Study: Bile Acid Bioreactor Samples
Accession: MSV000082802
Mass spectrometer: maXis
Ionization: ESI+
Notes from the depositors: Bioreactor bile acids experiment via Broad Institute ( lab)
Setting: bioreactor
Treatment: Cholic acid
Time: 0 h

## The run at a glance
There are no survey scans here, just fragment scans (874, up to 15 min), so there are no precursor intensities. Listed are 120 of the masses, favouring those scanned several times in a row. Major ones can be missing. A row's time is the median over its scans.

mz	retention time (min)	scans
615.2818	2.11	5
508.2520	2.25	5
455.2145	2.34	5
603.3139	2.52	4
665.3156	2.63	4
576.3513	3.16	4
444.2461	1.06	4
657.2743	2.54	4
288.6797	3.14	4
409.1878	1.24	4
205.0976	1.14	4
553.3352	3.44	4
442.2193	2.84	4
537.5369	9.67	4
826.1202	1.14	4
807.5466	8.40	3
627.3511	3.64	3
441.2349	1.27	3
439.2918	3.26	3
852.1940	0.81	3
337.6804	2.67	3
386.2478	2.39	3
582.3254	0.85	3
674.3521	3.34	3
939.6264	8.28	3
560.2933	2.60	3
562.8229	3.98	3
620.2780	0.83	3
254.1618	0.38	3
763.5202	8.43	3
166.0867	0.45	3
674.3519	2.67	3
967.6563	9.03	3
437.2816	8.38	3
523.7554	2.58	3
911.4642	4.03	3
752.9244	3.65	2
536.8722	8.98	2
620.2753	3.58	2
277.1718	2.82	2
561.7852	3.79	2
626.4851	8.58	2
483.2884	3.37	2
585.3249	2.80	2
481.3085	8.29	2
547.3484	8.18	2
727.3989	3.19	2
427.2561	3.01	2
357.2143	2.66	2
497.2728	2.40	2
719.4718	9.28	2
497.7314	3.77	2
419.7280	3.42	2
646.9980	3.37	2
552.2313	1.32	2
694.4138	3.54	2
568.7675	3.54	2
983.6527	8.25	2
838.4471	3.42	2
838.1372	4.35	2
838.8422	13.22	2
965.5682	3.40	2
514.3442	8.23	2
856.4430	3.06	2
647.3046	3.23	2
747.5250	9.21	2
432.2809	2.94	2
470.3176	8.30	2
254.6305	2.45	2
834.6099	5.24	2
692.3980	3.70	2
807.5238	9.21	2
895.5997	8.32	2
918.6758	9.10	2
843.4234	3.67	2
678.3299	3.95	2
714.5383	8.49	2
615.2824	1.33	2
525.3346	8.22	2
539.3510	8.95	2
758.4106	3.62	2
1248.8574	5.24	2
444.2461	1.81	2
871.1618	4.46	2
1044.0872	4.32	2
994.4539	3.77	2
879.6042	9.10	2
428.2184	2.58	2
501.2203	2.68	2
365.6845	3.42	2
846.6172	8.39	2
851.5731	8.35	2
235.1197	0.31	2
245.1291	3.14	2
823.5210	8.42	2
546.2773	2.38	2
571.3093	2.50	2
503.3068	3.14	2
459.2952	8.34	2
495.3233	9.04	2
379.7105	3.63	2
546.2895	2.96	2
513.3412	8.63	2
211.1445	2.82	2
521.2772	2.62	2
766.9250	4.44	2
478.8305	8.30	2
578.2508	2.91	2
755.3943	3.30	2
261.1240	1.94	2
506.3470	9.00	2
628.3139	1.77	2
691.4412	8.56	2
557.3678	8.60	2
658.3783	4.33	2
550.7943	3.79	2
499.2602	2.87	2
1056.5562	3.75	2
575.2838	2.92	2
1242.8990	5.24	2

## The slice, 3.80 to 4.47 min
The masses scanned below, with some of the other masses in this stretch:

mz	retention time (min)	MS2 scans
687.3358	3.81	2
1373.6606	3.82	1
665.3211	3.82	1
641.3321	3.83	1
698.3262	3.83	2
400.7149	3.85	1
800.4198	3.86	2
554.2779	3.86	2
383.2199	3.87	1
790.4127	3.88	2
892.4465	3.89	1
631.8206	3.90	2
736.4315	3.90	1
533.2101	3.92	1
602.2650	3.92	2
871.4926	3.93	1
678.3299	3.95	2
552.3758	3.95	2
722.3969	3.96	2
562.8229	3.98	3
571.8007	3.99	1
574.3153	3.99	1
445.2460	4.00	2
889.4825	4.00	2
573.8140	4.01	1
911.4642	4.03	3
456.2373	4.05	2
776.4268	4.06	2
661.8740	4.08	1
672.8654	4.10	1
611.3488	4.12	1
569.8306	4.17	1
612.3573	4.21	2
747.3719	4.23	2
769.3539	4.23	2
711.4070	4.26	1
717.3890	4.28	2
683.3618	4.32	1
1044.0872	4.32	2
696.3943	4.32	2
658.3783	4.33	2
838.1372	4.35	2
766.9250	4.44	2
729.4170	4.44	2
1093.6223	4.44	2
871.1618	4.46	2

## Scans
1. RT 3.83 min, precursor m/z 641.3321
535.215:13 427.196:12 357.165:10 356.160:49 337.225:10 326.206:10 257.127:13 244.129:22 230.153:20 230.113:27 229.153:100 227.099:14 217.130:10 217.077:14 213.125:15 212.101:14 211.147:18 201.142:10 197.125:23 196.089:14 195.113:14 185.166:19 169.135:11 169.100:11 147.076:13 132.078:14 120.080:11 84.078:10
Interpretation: By mass alone: 169.135 C9H17N2O+. Candidate ion formulas, none certain: C27H45N8O10+, score 0.08. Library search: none.

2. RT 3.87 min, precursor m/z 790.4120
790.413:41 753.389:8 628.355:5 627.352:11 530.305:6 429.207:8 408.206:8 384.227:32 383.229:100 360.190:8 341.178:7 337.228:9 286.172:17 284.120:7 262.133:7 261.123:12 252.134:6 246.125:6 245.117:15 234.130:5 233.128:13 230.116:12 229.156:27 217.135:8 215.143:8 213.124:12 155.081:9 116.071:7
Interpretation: [M+H]+ of C41H55N7O9; probably CCC(C)C(NC(=O)C1CCCN1C(=O)CNC(=O)C1CCCN1C(=O)C(Cc1ccccc1)NC(=O)C1CCCN1C(=O)C(N)Cc1ccc(O)cc1)C(=O)O or a near isomer. (p = 0.71).
Peak formulas, by exact mass: 116.071 C5H10NO2+ | 155.081 C7H11N2O2+ | 213.124 C10H17N2O3+ | 215.143 C15H19O+ | 217.135 C13H17N2O+ | 229.156 C11H21N2O3+ | 233.128 C13H17N2O2+ | 246.125 C13H16N3O2+ | 252.134 C12H18N3O3+ | 261.123 C14H17N2O3+ | 262.133 C17H16N3+ | 286.172 C8H24N5O6+ | 337.228 C22H29N2O+ | 790.413 precursor

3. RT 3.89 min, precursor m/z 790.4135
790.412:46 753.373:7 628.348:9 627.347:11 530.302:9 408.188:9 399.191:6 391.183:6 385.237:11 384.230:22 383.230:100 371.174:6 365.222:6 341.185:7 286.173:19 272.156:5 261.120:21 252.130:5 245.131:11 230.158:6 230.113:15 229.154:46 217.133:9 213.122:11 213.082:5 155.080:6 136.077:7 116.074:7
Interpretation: [M+H]+ of C41H55N7O9; a weak lead is CCC(C)C(NC(=O)C1CCCN1C(=O)CNC(=O)C1CCCN1C(=O)C(Cc1ccccc1)NC(=O)C1CCCN1C(=O)C(N)Cc1ccc(O)cc1)C(=O)O or something close to it. (p = 0.67).
Peak formulas, by exact mass: 136.077 C8H10NO+ | 213.082 C4H13N4O6+ | 213.122 C10H17N2O3+ | 217.133 C13H17N2O+ | 229.154 C11H21N2O3+ | 252.130 C7H18N5O5+ | 272.156 C7H22N5O6+ | 790.412 precursor

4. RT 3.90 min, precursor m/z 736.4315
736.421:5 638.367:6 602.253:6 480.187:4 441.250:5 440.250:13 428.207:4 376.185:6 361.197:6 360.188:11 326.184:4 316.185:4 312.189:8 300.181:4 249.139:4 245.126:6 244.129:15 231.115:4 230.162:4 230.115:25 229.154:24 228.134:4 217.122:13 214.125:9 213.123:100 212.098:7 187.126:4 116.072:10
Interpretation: By mass alone: 116.072 C5H10NO2+. Formula: undetermined. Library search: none.

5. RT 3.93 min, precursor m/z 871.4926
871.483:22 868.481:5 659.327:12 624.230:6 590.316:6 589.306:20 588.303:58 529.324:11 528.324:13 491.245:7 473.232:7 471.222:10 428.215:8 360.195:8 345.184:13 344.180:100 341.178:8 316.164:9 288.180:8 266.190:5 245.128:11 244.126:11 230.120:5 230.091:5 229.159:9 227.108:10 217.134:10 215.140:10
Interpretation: Ion C43H67N8O11+, likely [M+H]+ of C43H66N8O11; structure open. A better scan would help confirm this. (p = 0.70).
Peak formulas, by exact mass: 215.140 C10H19N2O3+ | 217.134 C13H17N2O+ | 229.159 C16H21O+ | 244.126 C5H18N5O6+ | 659.327 C33H47N4O10+ | 871.483 precursor

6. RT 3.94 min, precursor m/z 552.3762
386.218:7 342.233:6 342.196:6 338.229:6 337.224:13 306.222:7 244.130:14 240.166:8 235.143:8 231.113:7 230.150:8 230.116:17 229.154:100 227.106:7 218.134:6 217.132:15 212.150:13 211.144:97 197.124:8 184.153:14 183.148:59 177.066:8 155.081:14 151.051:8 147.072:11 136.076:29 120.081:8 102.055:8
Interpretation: Ion C28H50N5O6+, likely [M+H]+ of C28H49N5O6; structure open. (p = 0.85).
Peak formulas, by exact mass: 102.055 C4H8NO2+ | 120.081 C8H10N+ | 136.076 C8H10NO+ | 151.051 C7H7N2O2+ | 155.081 C7H11N2O2+ | 177.066 C9H9N2O2+ | 197.124 C5H17N4O4+ | 211.144 C11H19N2O2+ | 217.132 C13H17N2O+ | 227.106 C15H15O2+ | 229.154 C11H21N2O3+ | 230.150 C10H20N3O3+ | 231.113 C13H15N2O2+ | 235.143 C13H19N2O2+ | 240.166 C7H22N5O4+ | 244.130 C10H18N3O4+ | 337.224 C17H29N4O3+ | 342.233 C12H32N5O6+
Ranked candidates for C28H49N5O6 [M+H]+: CCC(C)C(N)C(=O)N1CCCC1C(=O)NC(C(=O)N1CCCC1C(=O)NC(C(=O)O)C(C)CC)C(C)CC (in silico): 16% | CC(C)CC(N)C(=O)N1CCCC1C(=O)NC(CC(C)C)C(=O)N1CCCC1C(=O)NC(CC(C)C)C(=O)O: 5% | not listed: 79%

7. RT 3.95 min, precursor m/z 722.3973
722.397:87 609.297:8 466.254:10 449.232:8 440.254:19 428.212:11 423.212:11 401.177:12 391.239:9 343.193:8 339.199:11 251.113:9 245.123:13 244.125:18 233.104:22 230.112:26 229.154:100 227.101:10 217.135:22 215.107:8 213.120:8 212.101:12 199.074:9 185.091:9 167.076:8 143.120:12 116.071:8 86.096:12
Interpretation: By mass alone: 116.071 C5H10NO2+, 86.096 C5H12N+. Formula: undetermined. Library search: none.

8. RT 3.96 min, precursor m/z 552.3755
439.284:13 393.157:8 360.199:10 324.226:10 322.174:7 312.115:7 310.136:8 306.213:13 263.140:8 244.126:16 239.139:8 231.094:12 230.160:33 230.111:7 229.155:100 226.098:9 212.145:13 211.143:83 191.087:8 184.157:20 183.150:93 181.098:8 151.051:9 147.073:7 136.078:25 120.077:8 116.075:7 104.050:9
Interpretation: Ion formula probably C28H50N5O6+. (p = 0.59).
Peak formulas, by exact mass: 104.050 C7H6N+ | 120.077 C3H10N3O2+ | 151.051 C7H7N2O2+ | 181.098 C9H13N2O2+ | 183.150 C10H19N2O+ | 191.087 C15H11+ | 211.143 C11H19N2O2+ | 226.098 C13H12N3O+ | 229.155 C11H21N2O3+ | 231.094 C16H11N2+ | 239.139 C12H19N2O3+ | 306.213 C12H28N5O4+
Ranked candidates for C28H49N5O6 [M+H]+: CCC(C)C(N)C(=O)N1CCCC1C(=O)NC(C(=O)N1CCCC1C(=O)NC(C(=O)O)C(C)CC)C(C)CC (in silico): 13% | not listed: 87%

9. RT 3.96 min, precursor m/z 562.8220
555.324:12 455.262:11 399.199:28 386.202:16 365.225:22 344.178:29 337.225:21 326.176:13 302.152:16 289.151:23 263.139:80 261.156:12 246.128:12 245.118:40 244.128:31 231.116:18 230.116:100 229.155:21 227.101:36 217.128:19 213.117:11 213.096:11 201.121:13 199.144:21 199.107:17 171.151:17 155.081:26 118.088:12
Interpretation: Formula: undetermined. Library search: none.

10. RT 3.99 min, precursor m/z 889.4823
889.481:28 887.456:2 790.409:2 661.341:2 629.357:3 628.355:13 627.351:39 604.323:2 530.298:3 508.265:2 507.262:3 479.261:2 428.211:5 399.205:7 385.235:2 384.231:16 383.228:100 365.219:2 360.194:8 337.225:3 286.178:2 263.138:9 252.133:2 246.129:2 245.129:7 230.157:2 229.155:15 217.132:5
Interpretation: [M+H]+ of C46H64N8O10; a weak lead is CCC(C)C(NC(=O)C1CCCN1C(=O)CNC(=O)C1CCCN1C(=O)C(Cc1ccccc1)NC(=O)C1CCCN1C(=O)C(Cc1ccc(O)cc1)NC(=O)C(N)C(C)C)C(=O)O or something close to it. (p = 0.51). Likely class: Carboxylic acids and derivatives.
Ranked candidates for C46H64N8O10 [M+H]+: CCC(C)C(NC(=O)C1CCCN1C(=O)CNC(=O)C1CCCN1C(=O)C(Cc1ccccc1)NC(=O)C1CCCN1C(=O)C(Cc1ccc(O)cc1)NC(=O)C(N)C(C)C)C(=O)O: 38% | not listed: 62%

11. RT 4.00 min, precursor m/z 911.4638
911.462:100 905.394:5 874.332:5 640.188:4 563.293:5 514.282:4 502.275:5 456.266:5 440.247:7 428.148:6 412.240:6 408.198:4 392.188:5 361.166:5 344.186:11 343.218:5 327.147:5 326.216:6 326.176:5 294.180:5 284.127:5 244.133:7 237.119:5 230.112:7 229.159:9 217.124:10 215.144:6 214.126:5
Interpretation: Elutes with scan 10, and together they fit one molecule, C46H64N8O10, as [M+H]+ there and [M+Na]+ here. [M+Na]+ of C46H64N8O10; a weak lead is CCC(C)C(NC(=O)C1CCCN1C(=O)CNC(=O)C1CCCN1C(=O)C(Cc1ccccc1)NC(=O)C1CCCN1C(=O)C(Cc1ccc(O)cc1)NC(=O)C(N)C(C)C)C(=O)O or something close to it. (p = 0.51). Likely class: Carboxylic acids and derivatives. Another ion of the same compound would help confirm this.
Peak formulas, by exact mass: 215.144 C15H19O+ | 217.124 C14H17O2+ | 229.159 C16H21O+ | 640.188 C32H31N3NaO10+ | 911.462 precursor

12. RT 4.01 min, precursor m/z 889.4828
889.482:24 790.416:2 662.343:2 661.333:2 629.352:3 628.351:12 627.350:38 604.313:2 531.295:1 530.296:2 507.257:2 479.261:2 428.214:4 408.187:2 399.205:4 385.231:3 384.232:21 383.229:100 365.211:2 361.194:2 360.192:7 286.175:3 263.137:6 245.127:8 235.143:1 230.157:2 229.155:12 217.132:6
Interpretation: [M+H]+ of C46H64N8O10; a weak lead is CCC(C)C(NC(=O)C1CCCN1C(=O)CNC(=O)C1CCCN1C(=O)C(Cc1ccccc1)NC(=O)C1CCCN1C(=O)C(Cc1ccc(O)cc1)NC(=O)C(N)C(C)C)C(=O)O or something close to it. (p = 0.51).
Peak formulas, by exact mass: 229.155 C11H21N2O3+ | 889.482 precursor
Ranked candidates for C46H64N8O10 [M+H]+: CCC(C)C(NC(=O)C1CCCN1C(=O)CNC(=O)C1CCCN1C(=O)C(Cc1ccccc1)NC(=O)C1CCCN1C(=O)C(Cc1ccc(O)cc1)NC(=O)C(N)C(C)C)C(=O)O: 38% | not listed: 62%

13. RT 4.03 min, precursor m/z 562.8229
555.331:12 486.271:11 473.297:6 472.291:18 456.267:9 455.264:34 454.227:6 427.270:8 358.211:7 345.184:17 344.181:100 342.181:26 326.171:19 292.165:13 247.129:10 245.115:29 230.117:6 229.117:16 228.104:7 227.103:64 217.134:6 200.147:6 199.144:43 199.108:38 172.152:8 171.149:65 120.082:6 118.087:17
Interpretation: By mass alone: 118.087 C5H12NO2+. Formula: undetermined. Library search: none.

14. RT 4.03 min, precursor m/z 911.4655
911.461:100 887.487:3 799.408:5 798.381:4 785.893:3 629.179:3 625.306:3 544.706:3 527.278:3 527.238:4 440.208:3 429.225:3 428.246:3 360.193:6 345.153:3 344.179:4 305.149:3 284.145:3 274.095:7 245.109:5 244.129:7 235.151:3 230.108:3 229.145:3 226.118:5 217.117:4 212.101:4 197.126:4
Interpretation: Comes out with scan 10, and the two masses fit one molecule, C46H64N8O10, as [M+H]+ there and [M+Na]+ here. [M+Na]+ of C46H64N8O10; a weak lead is CCC(C)C(NC(=O)C1CCCN1C(=O)CNC(=O)C1CCCN1C(=O)C(Cc1ccccc1)NC(=O)C1CCCN1C(=O)C(Cc1ccc(O)cc1)NC(=O)C(N)C(C)C)C(=O)O or something close to it. (p = 0.51). Likely class: Carboxylic acids and derivatives. Another ion of the same compound would help confirm this.
Peak formulas, by exact mass: 629.179 C30H30N4NaO10+ | 911.461 precursor

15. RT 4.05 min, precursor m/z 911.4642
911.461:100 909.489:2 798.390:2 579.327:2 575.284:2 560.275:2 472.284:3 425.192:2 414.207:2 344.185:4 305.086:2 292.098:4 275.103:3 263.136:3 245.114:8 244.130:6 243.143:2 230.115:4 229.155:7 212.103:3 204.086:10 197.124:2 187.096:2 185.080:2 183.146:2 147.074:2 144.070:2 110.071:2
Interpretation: Elutes with scan 10, and together they fit one molecule, C46H64N8O10, as [M+H]+ there and [M+Na]+ here. [M+Na]+ of C46H64N8O10; a weak lead is CCC(C)C(NC(=O)C1CCCN1C(=O)CNC(=O)C1CCCN1C(=O)C(Cc1ccccc1)NC(=O)C1CCCN1C(=O)C(Cc1ccc(O)cc1)NC(=O)C(N)C(C)C)C(=O)O or something close to it. Another ion of the same compound would help confirm this. (p = 0.50).
Peak formulas, by exact mass: 110.071 C5H8N3+ | 183.146 C8H20N2NaO+ | 911.461 precursor

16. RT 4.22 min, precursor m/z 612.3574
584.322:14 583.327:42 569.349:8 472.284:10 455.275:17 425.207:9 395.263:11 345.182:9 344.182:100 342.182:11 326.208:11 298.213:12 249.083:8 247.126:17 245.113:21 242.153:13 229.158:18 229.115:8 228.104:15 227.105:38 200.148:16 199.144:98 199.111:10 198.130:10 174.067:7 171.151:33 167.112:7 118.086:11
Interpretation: Precursor loses C2H4 to 584.322. By mass alone: 118.086 C5H12NO2+. Formula: undetermined. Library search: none.

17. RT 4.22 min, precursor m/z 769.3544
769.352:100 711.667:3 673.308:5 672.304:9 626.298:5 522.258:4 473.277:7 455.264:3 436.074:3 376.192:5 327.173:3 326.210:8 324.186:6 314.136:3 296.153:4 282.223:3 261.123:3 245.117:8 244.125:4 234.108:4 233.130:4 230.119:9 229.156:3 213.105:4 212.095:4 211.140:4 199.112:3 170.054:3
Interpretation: Ion C39H50N6NaO9+, likely [M+Na]+ of C39H50N6O9; structure open. (p = 0.88). Likely class: Polypeptides. Another ion of the same compound would help confirm this.
Peak formulas, by exact mass: 199.112 C14H15O+ | 230.119 C14H16NO2+ | 282.223 C20H28N+ | 769.352 precursor

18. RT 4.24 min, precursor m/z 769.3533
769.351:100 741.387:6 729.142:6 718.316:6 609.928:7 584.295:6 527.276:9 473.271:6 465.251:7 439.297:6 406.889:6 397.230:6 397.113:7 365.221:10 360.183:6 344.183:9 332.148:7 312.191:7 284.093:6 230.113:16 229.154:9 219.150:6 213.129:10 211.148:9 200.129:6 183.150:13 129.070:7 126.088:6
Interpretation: Ion C39H50N6NaO9+, likely [M+Na]+ of C39H50N6O9; structure open. Another ion of the same compound would help confirm this. (p = 0.81).
Peak formulas, by exact mass: 129.070 C10H9+ | 183.150 C10H19N2O+ | 200.129 C10H18NO3+ | 219.150 C13H19N2O+ | 769.351 precursor

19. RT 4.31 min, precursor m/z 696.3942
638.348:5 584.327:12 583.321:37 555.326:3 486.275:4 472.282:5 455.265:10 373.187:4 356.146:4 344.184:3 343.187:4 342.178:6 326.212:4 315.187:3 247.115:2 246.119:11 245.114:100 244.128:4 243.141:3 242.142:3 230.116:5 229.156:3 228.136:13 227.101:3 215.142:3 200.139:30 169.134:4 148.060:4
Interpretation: Formula: undetermined. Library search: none.

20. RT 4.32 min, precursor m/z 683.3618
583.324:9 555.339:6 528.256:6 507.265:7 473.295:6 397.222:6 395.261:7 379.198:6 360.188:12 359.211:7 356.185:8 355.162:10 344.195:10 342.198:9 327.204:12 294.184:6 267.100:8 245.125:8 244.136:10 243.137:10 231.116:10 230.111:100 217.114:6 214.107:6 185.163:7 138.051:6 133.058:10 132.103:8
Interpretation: Formula: undetermined. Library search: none.

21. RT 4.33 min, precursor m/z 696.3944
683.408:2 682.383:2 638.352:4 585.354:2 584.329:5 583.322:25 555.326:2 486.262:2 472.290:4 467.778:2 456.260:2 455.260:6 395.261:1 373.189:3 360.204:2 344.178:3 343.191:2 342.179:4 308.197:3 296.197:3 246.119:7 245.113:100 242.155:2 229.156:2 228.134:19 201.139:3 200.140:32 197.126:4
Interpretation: Formula: undetermined. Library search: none.

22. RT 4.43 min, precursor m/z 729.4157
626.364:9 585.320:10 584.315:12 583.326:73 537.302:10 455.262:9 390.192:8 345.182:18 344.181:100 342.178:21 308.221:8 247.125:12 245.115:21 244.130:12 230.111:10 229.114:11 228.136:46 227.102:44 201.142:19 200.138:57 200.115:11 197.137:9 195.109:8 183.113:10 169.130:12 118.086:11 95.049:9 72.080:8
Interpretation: By mass alone: 118.086 C5H12NO2+, 72.080 C4H10N+. Formula: undetermined. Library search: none.

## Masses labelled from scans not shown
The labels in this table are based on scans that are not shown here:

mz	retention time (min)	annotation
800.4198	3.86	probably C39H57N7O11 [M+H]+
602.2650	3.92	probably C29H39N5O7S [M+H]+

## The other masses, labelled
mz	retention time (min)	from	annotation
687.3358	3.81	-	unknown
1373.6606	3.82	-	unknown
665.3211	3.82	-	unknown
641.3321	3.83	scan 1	unknown
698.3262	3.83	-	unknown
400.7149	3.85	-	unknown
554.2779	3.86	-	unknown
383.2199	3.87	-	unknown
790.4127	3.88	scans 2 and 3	likely CCC(C)C(NC(=O)C1CCCN1C(=O)CNC(=O)C1CCCN1C(=O)C(Cc1ccccc1)NC(=O)C1CCCN1C(=O)C(N)Cc1ccc(O)cc1)C(=O)O or an isomer, C41H55N7O9 [M+H]+
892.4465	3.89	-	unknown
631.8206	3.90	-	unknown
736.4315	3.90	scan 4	unknown
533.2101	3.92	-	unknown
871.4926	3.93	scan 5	probably C43H66N8O11 [M+H]+
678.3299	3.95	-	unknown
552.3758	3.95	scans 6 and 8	probably C28H49N5O6 [M+H]+
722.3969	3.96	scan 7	unknown
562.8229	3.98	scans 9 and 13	unknown
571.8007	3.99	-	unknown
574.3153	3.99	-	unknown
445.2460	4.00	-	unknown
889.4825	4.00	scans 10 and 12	tentatively CCC(C)C(NC(=O)C1CCCN1C(=O)CNC(=O)C1CCCN1C(=O)C(Cc1ccccc1)NC(=O)C1CCCN1C(=O)C(Cc1ccc(O)cc1)NC(=O)C(N)C(C)C)C(=O)O or an isomer, C46H64N8O10 [M+H]+
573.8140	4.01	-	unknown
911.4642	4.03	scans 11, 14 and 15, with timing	probably [M+Na]+ of the molecule that gives 889.4825 (C46H64N8O10)
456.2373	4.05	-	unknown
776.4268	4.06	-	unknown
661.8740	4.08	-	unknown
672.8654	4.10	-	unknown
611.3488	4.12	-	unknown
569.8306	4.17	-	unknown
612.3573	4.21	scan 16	unknown
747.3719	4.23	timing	probably [M+H]+ of the molecule that gives 769.3539 (C39H50N6O9)
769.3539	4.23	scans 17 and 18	probably C39H50N6O9 [M+Na]+
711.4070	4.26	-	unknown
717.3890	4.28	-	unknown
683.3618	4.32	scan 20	unknown
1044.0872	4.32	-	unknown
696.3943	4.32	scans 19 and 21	unknown
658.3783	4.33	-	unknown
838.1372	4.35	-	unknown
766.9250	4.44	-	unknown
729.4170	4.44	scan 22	unknown
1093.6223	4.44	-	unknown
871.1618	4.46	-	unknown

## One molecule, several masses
- At 4.00 min, 2 masses probably come from one molecule, tentatively CCC(C)C(NC(=O)C1CCCN1C(=O)CNC(=O)C1CCCN1C(=O)C(Cc1ccccc1)NC(=O)C1CCCN1C(=O)C(Cc1ccc(O)cc1)NC(=O)C(N)C(C)C)C(=O)O or an isomer (C46H64N8O10): 889.4825 [M+H]+ and 911.4642 [M+Na]+.
- At 4.23 min, 2 masses probably come from one molecule, C39H50N6O9: 769.3539 [M+Na]+ and 747.3719 [M+H]+.